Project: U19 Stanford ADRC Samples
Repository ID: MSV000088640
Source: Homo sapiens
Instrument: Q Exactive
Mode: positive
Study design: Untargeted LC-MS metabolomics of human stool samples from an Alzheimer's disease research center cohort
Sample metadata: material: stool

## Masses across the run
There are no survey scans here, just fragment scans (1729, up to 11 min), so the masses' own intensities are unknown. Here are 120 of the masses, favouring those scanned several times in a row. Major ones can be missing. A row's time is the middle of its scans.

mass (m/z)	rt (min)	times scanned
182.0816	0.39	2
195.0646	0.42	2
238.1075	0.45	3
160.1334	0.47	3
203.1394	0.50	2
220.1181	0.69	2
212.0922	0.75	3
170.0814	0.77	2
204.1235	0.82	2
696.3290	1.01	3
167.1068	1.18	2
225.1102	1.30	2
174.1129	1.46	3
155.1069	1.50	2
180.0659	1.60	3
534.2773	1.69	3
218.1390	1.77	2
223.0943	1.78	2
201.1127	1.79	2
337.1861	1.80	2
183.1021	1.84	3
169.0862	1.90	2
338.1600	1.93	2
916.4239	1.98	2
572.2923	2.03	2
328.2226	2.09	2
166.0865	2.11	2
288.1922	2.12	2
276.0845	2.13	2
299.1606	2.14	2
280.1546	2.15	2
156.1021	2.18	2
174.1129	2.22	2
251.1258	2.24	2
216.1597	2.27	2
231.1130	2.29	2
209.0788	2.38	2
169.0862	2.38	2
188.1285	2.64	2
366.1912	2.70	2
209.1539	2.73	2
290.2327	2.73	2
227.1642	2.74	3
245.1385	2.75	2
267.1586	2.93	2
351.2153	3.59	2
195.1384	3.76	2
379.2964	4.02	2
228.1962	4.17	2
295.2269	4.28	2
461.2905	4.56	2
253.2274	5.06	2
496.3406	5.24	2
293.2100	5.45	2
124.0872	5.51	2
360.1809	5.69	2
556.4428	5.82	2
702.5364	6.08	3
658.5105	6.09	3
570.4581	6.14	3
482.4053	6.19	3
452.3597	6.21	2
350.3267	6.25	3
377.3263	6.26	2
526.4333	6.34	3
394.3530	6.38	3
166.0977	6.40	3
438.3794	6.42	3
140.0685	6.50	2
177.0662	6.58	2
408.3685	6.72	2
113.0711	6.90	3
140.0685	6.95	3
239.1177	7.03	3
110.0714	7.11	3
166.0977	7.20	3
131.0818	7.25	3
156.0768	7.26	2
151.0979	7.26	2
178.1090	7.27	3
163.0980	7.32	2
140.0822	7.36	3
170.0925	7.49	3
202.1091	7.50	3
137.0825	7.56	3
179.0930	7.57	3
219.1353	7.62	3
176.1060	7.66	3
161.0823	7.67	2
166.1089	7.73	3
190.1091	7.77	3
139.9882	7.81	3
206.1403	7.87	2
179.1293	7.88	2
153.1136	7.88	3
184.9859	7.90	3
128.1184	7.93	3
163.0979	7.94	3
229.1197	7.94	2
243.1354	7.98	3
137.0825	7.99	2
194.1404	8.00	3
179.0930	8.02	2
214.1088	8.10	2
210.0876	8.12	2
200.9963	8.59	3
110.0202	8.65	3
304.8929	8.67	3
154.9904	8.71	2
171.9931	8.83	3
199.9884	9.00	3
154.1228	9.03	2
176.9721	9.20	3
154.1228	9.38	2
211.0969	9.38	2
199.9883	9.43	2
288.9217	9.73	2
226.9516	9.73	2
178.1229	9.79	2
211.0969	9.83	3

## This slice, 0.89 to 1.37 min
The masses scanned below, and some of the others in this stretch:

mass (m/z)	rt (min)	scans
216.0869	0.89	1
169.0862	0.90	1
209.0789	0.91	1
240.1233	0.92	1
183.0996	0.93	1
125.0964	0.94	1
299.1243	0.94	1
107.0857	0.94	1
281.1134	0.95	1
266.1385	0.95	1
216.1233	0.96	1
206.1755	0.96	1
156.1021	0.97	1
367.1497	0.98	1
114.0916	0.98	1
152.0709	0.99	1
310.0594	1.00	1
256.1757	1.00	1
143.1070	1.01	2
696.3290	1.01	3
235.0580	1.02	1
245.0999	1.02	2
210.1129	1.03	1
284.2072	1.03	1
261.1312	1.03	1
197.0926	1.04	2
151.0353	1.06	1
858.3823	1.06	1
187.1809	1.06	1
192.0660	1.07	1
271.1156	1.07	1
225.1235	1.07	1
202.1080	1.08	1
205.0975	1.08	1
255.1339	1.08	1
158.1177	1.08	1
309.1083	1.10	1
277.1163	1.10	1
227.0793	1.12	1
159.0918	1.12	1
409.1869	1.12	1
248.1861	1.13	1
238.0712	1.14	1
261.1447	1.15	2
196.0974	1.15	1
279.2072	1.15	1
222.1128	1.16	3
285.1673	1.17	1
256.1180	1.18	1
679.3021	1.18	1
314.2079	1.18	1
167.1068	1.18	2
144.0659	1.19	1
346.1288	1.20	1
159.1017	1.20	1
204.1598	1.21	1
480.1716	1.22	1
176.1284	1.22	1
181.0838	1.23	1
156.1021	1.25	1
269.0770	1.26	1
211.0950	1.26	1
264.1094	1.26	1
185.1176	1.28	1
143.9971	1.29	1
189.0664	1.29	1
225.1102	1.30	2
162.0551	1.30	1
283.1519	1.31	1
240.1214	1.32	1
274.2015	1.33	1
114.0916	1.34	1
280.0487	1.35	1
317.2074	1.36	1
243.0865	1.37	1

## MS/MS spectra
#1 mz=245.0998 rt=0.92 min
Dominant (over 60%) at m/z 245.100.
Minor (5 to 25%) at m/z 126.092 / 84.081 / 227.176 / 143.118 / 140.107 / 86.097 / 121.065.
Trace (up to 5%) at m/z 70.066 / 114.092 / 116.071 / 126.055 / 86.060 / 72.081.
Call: Low-mass fragments fit 140.107 C8H14NO+, 126.092 C7H12NO+, 126.055 C6H8NO2+, 121.065 C8H9O+, 116.071 C5H10NO2+, 114.092 C6H12NO+, 86.097 C5H12N+, 86.060 C4H8NO+, 84.081 C5H10N+, 72.081 C4H10N+, 70.066 C4H8N+. Often a marker: 86.097 (leucine or isoleucine immonium), 84.081 (lysine or pipecolate immonium), 70.066 (proline immonium); isomers are possible.

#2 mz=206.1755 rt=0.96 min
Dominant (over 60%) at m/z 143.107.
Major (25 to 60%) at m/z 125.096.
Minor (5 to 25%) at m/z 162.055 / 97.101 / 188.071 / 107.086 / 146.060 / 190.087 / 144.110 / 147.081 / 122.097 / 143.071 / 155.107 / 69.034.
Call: C10H24NO3+; most likely C10H20O3 as [M+NH4]+. No structure assigned.
Fragment ions: 69.034: C4H5O+; 97.101: C7H13+; 107.086: C8H11+; 125.096: C8H13O+; 143.107: C8H15O2+

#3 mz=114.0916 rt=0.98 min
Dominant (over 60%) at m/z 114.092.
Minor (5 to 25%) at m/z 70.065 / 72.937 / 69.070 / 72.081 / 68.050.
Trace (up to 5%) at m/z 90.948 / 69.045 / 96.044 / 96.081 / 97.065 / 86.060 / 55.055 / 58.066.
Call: C6H12NO+; most likely C6H11NO as [M+H]+. No structure assigned.
Ranked candidates for C6H11NO [M+H]+: Caprolactam, OC1=NCCCCC1: 26%; 3-iminohexan-2-one, CCCC(=N)C(C)=O: 5%; none of these: 69%
Fragment ions: 55.055: C4H7+; 58.066: C3H8N+; 68.050: C4H6N+; 69.070: C5H9+; 70.065: C4H8N+; 72.081: C4H10N+; 86.060: C4H8NO+; 96.081: C6H10N+; 97.065: C6H9O+; 114.092: precursor

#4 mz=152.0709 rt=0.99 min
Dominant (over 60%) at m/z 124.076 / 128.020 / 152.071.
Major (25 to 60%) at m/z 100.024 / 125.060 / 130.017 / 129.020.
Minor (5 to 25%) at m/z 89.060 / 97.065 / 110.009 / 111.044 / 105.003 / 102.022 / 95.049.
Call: Ion formula C8H10NO2+; adduct and structure open.

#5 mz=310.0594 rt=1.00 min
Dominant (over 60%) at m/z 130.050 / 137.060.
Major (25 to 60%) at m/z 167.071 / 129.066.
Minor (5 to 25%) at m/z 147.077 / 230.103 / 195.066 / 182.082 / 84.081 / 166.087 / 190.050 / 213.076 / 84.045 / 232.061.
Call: Losses from the precursor: SO3 to 230.103. Low-mass fragments fit 137.060 C8H9O2+, 130.050 C5H8NO3+, 129.066 C5H9N2O2+, 84.081 C5H10N+, 84.045 C4H6NO+. Often a marker: 84.081 (lysine or pipecolate immonium); isomers are possible. Ranked ion formulas (unconfirmed): C13H13ClN3O4+ 0.10.

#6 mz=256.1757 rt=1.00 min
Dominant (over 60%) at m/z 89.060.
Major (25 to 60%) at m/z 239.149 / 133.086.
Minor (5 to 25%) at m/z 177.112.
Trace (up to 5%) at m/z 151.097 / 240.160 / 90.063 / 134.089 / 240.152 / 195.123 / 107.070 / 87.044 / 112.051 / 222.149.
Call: pentaethylene glycol, OCCOCCOCCOCCOCCO; C10H22O6, [M+NH4]+. No standard was run.
Ranked candidates for C10H22O6 [M+NH4]+: pentaethylene glycol, OCCOCCOCCOCCOCCO: 91%; none of these: 9%
Fragment ions: 89.060: C4H9O2+ (*CCOCCO); 133.086: C6H13O3+ (*CCOCCOCCO); 151.097: C6H15O4+ (*OCCOCCOCCO); 177.112: C8H17O4+ (*CCOCCOCCOCCO); 239.149: C10H23O6+

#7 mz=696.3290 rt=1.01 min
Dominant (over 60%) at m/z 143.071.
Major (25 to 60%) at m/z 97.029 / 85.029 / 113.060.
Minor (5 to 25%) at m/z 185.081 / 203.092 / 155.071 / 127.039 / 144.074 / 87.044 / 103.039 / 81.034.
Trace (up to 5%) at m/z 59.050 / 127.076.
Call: C27H54NO19+; most likely C27H50O19 as [M+NH4]+. No structure assigned.
Fragment ions: 59.050: C3H7O+; 81.034: C5H5O+; 85.029: C4H5O2+; 87.044: C4H7O2+; 97.029: C5H5O2+; 103.039: C4H7O3+; 113.060: C6H9O2+; 127.039: C6H7O3+; 127.076: C7H11O2+; 143.071: C7H11O3+; 155.071: C8H11O3+; 185.081: C9H13O4+; 203.092: C9H15O5+

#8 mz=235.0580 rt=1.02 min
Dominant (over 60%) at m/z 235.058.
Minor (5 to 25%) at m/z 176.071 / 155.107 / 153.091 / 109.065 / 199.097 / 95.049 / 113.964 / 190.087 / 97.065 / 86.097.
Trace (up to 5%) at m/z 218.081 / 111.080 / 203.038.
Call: Low-mass fragments fit 111.080 C7H11O+, 109.065 C7H9O+, 97.065 C6H9O+, 95.049 C6H7O+, 86.097 C5H12N+. Often a marker: 86.097 (leucine or isoleucine immonium); isomers are possible.

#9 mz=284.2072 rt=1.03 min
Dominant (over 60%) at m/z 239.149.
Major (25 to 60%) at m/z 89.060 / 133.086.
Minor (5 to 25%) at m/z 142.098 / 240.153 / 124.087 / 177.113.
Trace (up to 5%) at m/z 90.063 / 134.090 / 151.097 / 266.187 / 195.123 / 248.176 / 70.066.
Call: Tentatively 3,6,9,12,15-Pentaoxaheptadecan-1-ol, CCOCCOCCOCCOCCOCCO (C12H26O6, [M+NH4]+). Likely class: Organooxygen compounds.
Ranked candidates for C12H26O6 [M+NH4]+: 3,6,9,12,15-Pentaoxaheptadecan-1-ol, CCOCCOCCOCCOCCOCCO: 53%; none of these: 47%
Fragment ions: 89.060: C4H9O2+; 133.086: C6H13O3+; 239.149: C10H23O6+

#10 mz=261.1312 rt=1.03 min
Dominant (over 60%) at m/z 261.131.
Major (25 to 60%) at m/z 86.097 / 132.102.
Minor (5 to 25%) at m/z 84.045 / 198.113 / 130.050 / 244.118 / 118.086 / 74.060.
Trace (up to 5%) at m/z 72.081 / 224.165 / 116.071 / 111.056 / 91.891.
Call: Comes out with scan 6, and together they fit one molecule, C10H22O6, as [M+NH4]+ there and [M+Na]+ here. Without that clue: Low-mass fragments fit 132.102 C6H14NO2+, 118.086 C5H12NO2+, 86.097 C5H12N+, 84.045 C4H6NO+, 74.060 C3H8NO+, 72.081 C4H10N+. Often a marker: 86.097 (leucine or isoleucine immonium), 84.045 (glutamate or glutamine fragment); isomers are possible.

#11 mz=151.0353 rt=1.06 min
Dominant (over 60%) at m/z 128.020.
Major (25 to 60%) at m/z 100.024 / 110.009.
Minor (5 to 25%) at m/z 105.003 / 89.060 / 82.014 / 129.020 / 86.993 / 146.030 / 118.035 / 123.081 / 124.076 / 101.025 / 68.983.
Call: Reads as magnesium adduct ion (MgC5H7N2O2+).

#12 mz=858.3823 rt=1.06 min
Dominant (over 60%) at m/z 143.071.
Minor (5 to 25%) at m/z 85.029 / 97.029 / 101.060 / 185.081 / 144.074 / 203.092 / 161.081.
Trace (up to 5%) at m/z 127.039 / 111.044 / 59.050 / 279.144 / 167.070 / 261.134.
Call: Best ion formula, uncertain: C33H64NO24+.
Fragment ions: 59.050: C3H7O+; 85.029: C4H5O2+; 97.029: C5H5O2+; 101.060: C5H9O2+; 111.044: C6H7O2+; 127.039: C6H7O3+; 143.071: C7H11O3+; 161.081: C7H13O4+; 185.081: C9H13O4+; 203.092: C9H15O5+; 279.144: C12H23O7+

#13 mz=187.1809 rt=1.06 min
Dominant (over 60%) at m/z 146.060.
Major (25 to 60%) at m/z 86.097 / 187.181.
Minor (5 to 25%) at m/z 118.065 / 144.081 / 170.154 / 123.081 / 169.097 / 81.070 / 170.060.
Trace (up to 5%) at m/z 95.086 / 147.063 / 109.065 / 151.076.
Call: C10H23N2O+; most likely C10H22N2O as [M+H]+. No structure assigned. Much of the strong signal is not assigned to this ion.

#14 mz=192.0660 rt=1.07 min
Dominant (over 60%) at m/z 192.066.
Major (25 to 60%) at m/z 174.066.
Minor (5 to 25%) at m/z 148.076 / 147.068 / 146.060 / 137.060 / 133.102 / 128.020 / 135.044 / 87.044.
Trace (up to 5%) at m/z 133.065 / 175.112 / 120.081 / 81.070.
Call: C10H10NO3+; most likely C10H9NO3 as [M+H]+. No structure assigned.
Fragment ions: 87.044: C4H7O2+; 120.081: C8H10N+; 133.065: C9H9O+; 135.044: C8H7O2+; 137.060: C8H9O2+; 146.060: C9H8NO+; 147.068: C9H9NO+•; 148.076: C9H10NO+; 192.066: precursor

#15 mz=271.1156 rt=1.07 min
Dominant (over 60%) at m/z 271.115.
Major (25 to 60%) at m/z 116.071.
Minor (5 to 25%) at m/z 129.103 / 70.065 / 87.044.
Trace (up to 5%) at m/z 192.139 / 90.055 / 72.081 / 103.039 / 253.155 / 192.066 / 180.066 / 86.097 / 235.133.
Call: Low-mass fragments fit 129.103 C6H13N2O+, 116.071 C5H10NO2+, 103.039 C4H7O3+, 90.055 C3H8NO2+, 87.044 C4H7O2+, 86.097 C5H12N+, 72.081 C4H10N+, 70.065 C4H8N+. Often a marker: 70.065 (proline immonium); isomers are possible.

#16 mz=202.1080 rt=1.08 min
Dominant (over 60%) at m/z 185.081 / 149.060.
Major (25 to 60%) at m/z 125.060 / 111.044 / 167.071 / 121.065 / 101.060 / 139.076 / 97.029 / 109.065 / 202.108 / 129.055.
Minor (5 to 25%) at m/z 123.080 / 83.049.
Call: Ion formula C9H16NO4+; adduct and structure open.
Fragment ions: 83.049: C5H7O+; 97.029: C5H5O2+; 101.060: C5H9O2+; 109.065: C7H9O+; 111.044: C6H7O2+; 121.065: C8H9O+; 123.080: C8H11O+; 125.060: C7H9O2+; 129.055: C6H9O3+; 139.076: C8H11O2+; 149.060: C9H9O2+; 167.071: C9H11O3+; 185.081: C9H13O4+; 202.108: precursor

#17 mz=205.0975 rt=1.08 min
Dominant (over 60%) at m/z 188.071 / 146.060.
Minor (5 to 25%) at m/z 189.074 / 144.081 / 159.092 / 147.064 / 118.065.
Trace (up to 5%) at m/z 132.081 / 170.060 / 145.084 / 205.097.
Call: [M+H]+, C11H12N2O2, NC(Cc1c[nH]c2ccccc12)C(=O)O, Tryptophan [level 2] Could also be O=C(O)CNCc1c[nH]c2ccccc12.
Fragment ions: 118.065: C8H8N+; 132.081: C9H10N+; 144.081: C10H10N+; 146.060: C9H8NO+; 159.092: C10H11N2+; 170.060: C11H8NO+; 188.071: C11H10NO2+; 205.097: precursor

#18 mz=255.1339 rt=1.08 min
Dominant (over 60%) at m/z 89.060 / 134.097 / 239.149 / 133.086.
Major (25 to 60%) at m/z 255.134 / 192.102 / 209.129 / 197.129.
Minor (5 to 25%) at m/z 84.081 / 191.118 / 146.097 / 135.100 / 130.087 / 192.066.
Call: C12H19N2O4+; most likely C12H18N2O4 as [M+H]+. No structure assigned.
Fragment ions: 84.081: C5H10N+; 89.060: C4H9O2+; 130.087: C6H12NO2+; 133.086: C6H13O3+; 134.097: C9H12N+; 146.097: C10H12N+; 191.118: C11H15N2O+; 192.066: C10H10NO3+; 192.102: C11H14NO2+; 197.129: C10H17N2O2+; 209.129: C11H17N2O2+; 255.134: precursor

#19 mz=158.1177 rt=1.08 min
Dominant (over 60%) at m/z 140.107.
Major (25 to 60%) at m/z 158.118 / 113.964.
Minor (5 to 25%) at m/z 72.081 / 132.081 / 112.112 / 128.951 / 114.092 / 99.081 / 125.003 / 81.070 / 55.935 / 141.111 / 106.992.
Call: Ion formula C8H16NO2+; adduct and structure open.
Fragment ions: 72.081: C4H10N+; 81.070: C6H9+; 99.081: C6H11O+; 112.112: C7H14N+; 114.092: C6H12NO+; 140.107: C8H14NO+; 158.118: precursor

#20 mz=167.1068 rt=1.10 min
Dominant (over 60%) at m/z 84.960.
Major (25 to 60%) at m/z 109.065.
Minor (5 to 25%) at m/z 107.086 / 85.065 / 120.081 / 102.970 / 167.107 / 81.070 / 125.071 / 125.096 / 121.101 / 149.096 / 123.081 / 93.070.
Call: Losses from the precursor: C2H4O2 to 107.086. Low-mass fragments fit 149.096 C10H13O+, 125.096 C8H13O+, 125.071 C6H9N2O+, 123.081 C8H11O+, 121.101 C9H13+, 120.081 C8H10N+, 109.065 C7H9O+, 107.086 C8H11+, 93.070 C7H9+, 85.065 C5H9O+, 81.070 C6H9+.

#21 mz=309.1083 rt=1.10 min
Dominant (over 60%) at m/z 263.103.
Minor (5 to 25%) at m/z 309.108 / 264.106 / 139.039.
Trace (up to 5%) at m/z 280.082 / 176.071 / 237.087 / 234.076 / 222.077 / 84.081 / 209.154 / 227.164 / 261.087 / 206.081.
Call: C14H17N2O6+; most likely C14H16N2O6 as [M+H]+. No structure assigned.
Ranked candidates for C14H16N2O6 [M+H]+: Indicaxanthin, O=C([O-])C1=CC(=CC=[N+]2CCCC2C(=O)O)CC(C(=O)O)N1: 42%; none of these: 58%
Fragment ions: 139.039: C7H7O3+; 263.103: C13H15N2O4+; 280.082: C13H14NO6+; 309.108: precursor

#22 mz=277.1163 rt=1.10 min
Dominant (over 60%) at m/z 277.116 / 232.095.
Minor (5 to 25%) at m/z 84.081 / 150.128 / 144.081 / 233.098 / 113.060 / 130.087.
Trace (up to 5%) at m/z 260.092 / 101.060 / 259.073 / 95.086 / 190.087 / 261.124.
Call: Elutes with scan 18, and the two masses fit one molecule, C12H18N2O4, as [M+H]+ there and [M+Na]+ here. So this ion is probably C12H18N2NaO4+.
Ranked candidates for C12H18N2O4 [M+Na]+: Pyridosine, Cc1cc(=O)c(O)cn1CCCCC(N)C(=O)O: 7%; Furosine, NC(CCCCNCC(=O)c1ccco1)C(=O)O: 5%; 2-amino-6-[[2-(furan-2-yl)acetyl]amino]hexanoic acid, NC(CCCCNC(=O)Cc1ccco1)C(=O)O: 3%; none of these: 85%
Fragment ions: 84.081: C5H10N+; 95.086: C7H11+; 101.060: C5H9O2+; 113.060: C6H9O2+; 130.087: C6H12NO2+; 144.081: C10H10N+; 150.128: C10H16N+; 190.087: C11H12NO2+; 232.095: C11H15NNaO3+; 277.116: precursor

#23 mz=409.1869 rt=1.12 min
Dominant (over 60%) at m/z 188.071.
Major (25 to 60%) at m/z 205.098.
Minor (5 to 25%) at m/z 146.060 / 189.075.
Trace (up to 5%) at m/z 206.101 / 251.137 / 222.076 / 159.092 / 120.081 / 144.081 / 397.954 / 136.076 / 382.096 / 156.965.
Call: Elutes with scan 17, and the two masses fit one molecule, C11H12N2O2, as [M+H]+ there and [2M+H]+ here. So this ion is probably C22H25N4O4+.
Fragment ions: 146.060: C9H8NO+; 188.071: C11H10NO2+; 205.098: C11H13N2O2+

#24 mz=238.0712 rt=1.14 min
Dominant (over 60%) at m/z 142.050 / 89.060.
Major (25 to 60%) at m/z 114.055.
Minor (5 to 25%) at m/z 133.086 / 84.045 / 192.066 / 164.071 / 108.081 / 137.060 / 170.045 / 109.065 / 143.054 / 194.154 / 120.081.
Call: Tentatively O=C(CN1C(=O)CCC1C(=O)O)c1ccco1 (C11H11NO5, [M+H]+).
Ranked candidates for C11H11NO5 [M+H]+: O=C(CN1C(=O)CCC1C(=O)O)c1ccco1: 66%; none of these: 34%
Fragment ions: 84.045: C4H6NO+; 108.081: C7H10N+; 109.065: C7H9O+; 114.055: C5H8NO2+; 120.081: C8H10N+; 137.060: C8H9O2+; 142.050: C6H8NO3+; 164.071: C9H10NO2+; 170.045: C7H8NO4+; 192.066: C10H10NO3+

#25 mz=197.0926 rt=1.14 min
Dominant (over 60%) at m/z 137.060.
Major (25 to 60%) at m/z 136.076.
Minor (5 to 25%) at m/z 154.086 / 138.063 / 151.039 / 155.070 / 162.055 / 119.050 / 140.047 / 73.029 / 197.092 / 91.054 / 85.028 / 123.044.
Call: Ion formula C9H13N2O3+; adduct and structure open.
Ranked candidates for C9H12N2O3 [M+H]+: 2-(3,4-dihydroxyphenyl)ethylurea, NC(=O)NCCc1ccc(O)c(O)c1 (in silico): 12%; none of these: 88%
Fragment ions: 73.029: C3H5O2+; 85.028: C4H5O2+; 91.054: C7H7+; 119.050: C8H7O+; 123.044: C7H7O2+; 136.076: C8H10NO+; 137.060: C8H9O2+; 151.039: C8H7O3+; 154.086: C8H12NO2+; 155.070: C8H11O3+; 162.055: C9H8NO2+; 197.092: precursor

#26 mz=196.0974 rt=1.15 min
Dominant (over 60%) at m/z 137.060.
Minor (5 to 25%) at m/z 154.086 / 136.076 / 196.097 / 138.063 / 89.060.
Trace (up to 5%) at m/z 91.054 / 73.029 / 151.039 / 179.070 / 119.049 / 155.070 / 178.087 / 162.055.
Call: C10H13NO3, [M+H]+: N-Acetyldopamine or an isomer (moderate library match). CC(=O)NCCc1ccc(O)c(O)c1.
Fragment ions: 89.060: C4H9O2+; 91.054: C7H7+; 119.049: C8H7O+; 137.060: C8H9O2+; 151.039: C8H7O3+; 154.086: C8H12NO2+; 178.087: C10H12NO2+; 179.070: C10H11O3+; 196.097: precursor

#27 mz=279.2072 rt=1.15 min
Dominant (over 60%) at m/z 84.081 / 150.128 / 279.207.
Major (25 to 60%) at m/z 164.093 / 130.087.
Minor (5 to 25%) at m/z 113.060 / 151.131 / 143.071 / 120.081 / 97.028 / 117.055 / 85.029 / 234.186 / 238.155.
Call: Ion formula C16H27N2O2+; adduct and structure open.
Fragment ions: 84.081: C5H10N+; 85.029: C4H5O2+; 97.028: C5H5O2+; 113.060: C6H9O2+; 120.081: C8H10N+; 130.087: C6H12NO2+; 150.128: C10H16N+; 234.186: C15H24NO+; 279.207: precursor

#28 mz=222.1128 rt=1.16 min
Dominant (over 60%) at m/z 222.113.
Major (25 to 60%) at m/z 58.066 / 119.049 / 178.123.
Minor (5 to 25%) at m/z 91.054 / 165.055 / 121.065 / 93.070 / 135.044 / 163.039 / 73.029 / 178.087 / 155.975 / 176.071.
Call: Ion formula C12H16NO3+; adduct and structure open.
Fragment ions: 58.066: C3H8N+; 73.029: C3H5O2+; 91.054: C7H7+; 93.070: C7H9+; 119.049: C8H7O+; 121.065: C8H9O+; 135.044: C8H7O2+; 163.039: C9H7O3+; 165.055: C9H9O3+; 176.071: C10H10NO2+; 178.087: C10H12NO2+; 178.123: C11H16NO+; 222.113: precursor

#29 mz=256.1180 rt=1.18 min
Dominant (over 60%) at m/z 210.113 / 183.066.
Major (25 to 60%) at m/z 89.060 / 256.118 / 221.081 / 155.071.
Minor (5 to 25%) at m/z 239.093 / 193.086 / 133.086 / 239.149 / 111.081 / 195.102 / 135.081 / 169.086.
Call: C12H18NO5+; most likely C12H17NO5 as [M+H]+. No structure assigned.
Ranked candidates for C12H17NO5 [M+H]+: COc1cc(CC(C)(N)C(=O)O)cc(OC)c1O (in silico): 19%; none of these: 81%
Fragment ions: 89.060: C4H9O2+; 111.081: C7H11O+; 133.086: C6H13O3+; 135.081: C9H11O+; 155.071: C8H11O3+; 169.086: C9H13O3+; 183.066: C9H11O4+; 193.086: C11H13O3+; 195.102: C11H15O3+; 210.113: C11H16NO3+; 221.081: C12H13O4+; 239.093: C12H15O5+; 256.118: precursor

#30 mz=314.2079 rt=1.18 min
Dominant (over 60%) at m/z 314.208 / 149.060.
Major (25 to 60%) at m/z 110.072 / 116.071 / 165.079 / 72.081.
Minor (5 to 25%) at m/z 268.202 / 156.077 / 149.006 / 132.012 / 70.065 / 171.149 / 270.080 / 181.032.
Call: C15H28N3O4+; most likely C15H27N3O4 as [M+H]+. No structure assigned.
Ranked candidates for C15H27N3O4 [M+H]+: Val-Val-Pro, CC(C)C(N)C(=O)NC(C(=O)N1CCCC1C(=O)O)C(C)C: 28%; none of these: 72%
Fragment ions: 70.065: C4H8N+; 72.081: C4H10N+; 110.072: C5H8N3+; 116.071: C5H10NO2+; 149.060: C9H9O2+; 156.077: C6H10N3O2+; 165.079: C9H11NO2+•; 171.149: C9H19N2O+; 268.202: C14H26N3O2+; 314.208: precursor

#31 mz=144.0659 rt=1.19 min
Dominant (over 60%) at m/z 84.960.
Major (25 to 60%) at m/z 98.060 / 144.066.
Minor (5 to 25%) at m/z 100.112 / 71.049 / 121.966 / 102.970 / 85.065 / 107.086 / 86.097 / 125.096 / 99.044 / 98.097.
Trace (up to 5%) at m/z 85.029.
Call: Ion formula C6H10NO3+; adduct and structure open. This ion alone may not settle the call. Much of the strong signal is not assigned to this ion.

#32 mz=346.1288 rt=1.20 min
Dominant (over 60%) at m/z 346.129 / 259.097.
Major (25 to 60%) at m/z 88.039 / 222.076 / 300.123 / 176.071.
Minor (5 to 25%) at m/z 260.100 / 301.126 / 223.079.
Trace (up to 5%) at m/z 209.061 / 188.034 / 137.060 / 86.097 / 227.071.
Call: C18H20NO6+; most likely C18H19NO6 as [M+H]+. No structure assigned.
Fragment ions: 88.039: C3H6NO2+; 176.071: C10H10NO2+; 188.034: C10H6NO3+; 209.061: C14H9O2+; 222.076: C11H12NO4+; 259.097: C15H15O4+; 300.123: C17H18NO4+; 346.129: precursor

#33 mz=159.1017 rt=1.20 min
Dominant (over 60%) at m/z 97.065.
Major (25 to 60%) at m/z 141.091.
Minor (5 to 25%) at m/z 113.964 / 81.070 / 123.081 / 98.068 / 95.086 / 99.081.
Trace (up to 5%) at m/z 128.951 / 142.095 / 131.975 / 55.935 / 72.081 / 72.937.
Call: C8H15O3+; most likely C8H14O3 as [M+H]+. No structure assigned.
Fragment ions: 81.070: C6H9+; 95.086: C7H11+; 97.065: C6H9O+; 99.081: C6H11O+; 123.081: C8H11O+; 141.091: C8H13O2+

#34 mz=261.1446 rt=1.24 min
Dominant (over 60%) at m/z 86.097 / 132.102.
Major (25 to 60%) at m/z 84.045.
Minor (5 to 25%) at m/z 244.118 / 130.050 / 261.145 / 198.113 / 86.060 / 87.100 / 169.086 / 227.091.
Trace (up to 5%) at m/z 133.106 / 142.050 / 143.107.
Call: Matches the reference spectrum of gamma-Glutamylleucine. Formula C11H20N2O5, ion [M+H]+, structure CC(C)CC(NC(=O)CCC(N)C(=O)O)C(=O)O. No standard was run, so an isomer is possible.
Fragment ions: 84.045: C4H6NO+; 86.060: C4H8NO+; 86.097: C5H12N+; 130.050: C5H8NO3+; 132.102: C6H14NO2+; 142.050: C6H8NO3+; 169.086: C9H13O3+; 198.113: C10H16NO3+; 244.118: C11H18NO5+; 261.145: precursor

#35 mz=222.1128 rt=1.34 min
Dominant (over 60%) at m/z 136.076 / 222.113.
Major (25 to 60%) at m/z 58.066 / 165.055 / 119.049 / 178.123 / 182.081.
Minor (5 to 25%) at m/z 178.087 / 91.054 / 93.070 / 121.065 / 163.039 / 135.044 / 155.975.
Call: Ion formula C12H16NO3+; adduct and structure open.
Ranked candidates for C12H16NO3 [M]+: C[N+](C)(C)CC(=O)c1ccc(C(=O)O)cc1 (in silico): 13%; none of these: 87%
Fragment ions: 58.066: C3H8N+; 91.054: C7H7+; 93.070: C7H9+; 119.049: C8H7O+; 121.065: C8H9O+; 135.044: C8H7O2+; 136.076: C8H10NO+; 163.039: C9H7O3+; 165.055: C9H9O3+; 178.087: C10H12NO2+; 178.123: C11H16NO+; 182.081: C9H12NO3+; 222.113: precursor

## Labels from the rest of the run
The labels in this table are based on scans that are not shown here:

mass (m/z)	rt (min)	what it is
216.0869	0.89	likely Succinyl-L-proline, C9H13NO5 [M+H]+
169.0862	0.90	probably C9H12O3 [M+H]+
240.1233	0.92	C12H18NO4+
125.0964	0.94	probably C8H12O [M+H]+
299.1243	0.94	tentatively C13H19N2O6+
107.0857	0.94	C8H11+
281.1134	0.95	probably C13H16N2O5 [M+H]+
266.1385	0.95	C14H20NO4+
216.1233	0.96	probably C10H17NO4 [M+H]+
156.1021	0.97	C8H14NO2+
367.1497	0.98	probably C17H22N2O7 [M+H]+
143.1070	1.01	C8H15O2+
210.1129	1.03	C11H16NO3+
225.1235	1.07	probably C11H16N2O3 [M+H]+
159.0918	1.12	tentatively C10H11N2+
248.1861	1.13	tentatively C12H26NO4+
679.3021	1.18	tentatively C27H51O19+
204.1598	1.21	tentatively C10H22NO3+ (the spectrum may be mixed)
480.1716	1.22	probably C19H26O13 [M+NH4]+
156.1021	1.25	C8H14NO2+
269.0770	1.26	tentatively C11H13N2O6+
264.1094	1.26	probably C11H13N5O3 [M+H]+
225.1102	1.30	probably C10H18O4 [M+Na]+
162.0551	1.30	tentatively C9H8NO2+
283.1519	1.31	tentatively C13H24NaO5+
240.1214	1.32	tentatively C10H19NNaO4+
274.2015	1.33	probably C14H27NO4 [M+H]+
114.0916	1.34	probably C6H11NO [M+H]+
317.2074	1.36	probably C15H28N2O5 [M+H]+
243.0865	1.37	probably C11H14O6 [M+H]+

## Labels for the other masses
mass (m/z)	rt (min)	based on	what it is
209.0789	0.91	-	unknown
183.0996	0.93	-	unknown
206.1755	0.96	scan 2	probably C10H20O3 [M+NH4]+
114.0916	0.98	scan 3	probably C6H11NO [M+H]+
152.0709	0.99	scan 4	probably C8H10NO2+
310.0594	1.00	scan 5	unknown
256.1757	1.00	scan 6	pentaethylene glycol, C10H22O6 [M+NH4]+, usually a lab contaminant
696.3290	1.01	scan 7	probably C27H50O19 [M+NH4]+
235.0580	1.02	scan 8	unknown
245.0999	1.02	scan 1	unknown
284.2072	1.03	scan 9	tentatively 3,6,9,12,15-Pentaoxaheptadecan-1-ol, C12H26O6 [M+NH4]+, usually a lab contaminant
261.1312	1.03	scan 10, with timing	probably [M+Na]+ of the molecule that gives 256.1757 (pentaethylene glycol), usually a lab contaminant
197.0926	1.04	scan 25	C9H13N2O3+
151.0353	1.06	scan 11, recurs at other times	probably a magnesium adduct ion (perhaps background, or a peak's tail)
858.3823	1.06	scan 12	tentatively C33H64NO24+
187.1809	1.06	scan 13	probably C10H22N2O [M+H]+ (the spectrum may be mixed)
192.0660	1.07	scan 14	probably C10H9NO3 [M+H]+
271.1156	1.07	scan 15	unknown
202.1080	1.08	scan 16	C9H16NO4+
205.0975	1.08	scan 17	putatively Tryptophan or an isomer, C11H12N2O2 [M+H]+
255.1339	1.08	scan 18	probably C12H18N2O4 [M+H]+
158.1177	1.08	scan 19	C8H16NO2+
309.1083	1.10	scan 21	probably C14H16N2O6 [M+H]+
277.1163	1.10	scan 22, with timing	probably [M+Na]+ of the molecule that gives 255.1339 (C12H18N2O4)
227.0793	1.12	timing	probably [M+Na]+ of the molecule that gives 205.0975 (putatively Tryptophan or an isomer)
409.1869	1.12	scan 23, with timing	probably [2M+H]+ of the molecule that gives 205.0975 (putatively Tryptophan or an isomer)
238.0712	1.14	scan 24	tentatively O=C(CN1C(=O)CCC1C(=O)O)c1ccco1, C11H11NO5 [M+H]+
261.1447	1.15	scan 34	putatively gamma-Glutamylleucine or an isomer, C11H20N2O5 [M+H]+
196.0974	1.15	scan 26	tentatively N-Acetyldopamine or an isomer, C10H13NO3 [M+H]+
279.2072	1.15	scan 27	C16H27N2O2+
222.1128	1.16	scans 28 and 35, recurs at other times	C12H16NO3+ (perhaps background, or a peak's tail)
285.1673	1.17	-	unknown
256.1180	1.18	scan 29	probably C12H17NO5 [M+H]+
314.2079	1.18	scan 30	probably C15H27N3O4 [M+H]+
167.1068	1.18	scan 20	unknown
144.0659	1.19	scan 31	probably C6H10NO3+ (the spectrum may be mixed)
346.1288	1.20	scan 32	probably C18H19NO6 [M+H]+
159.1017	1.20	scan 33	probably C8H14O3 [M+H]+
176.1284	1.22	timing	probably [M+NH4]+ of the molecule that gives 159.1017 (C8H14O3)
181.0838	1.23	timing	probably [M+Na]+ of the molecule that gives 159.1017 (C8H14O3)
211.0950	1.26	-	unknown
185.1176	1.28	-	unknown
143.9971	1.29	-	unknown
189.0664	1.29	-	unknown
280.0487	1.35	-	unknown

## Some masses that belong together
- At 1.00 min, 2 masses probably come from one molecule, pentaethylene glycol (C10H22O6), usually a lab contaminant: 256.1757 [M+NH4]+ and 261.1312 [M+Na]+.
- At 1.08 min, 3 masses probably come from one molecule, putatively Tryptophan or an isomer (C11H12N2O2): 205.0975 [M+H]+, 227.0793 [M+Na]+ and 409.1869 [2M+H]+.
- At 1.08 min, 2 masses probably come from one molecule, C12H18N2O4: 255.1339 [M+H]+ and 277.1163 [M+Na]+.
- At 1.20 min, 3 masses probably come from one molecule, C8H14O3: 159.1017 [M+H]+, 181.0838 [M+Na]+ and 176.1284 [M+NH4]+.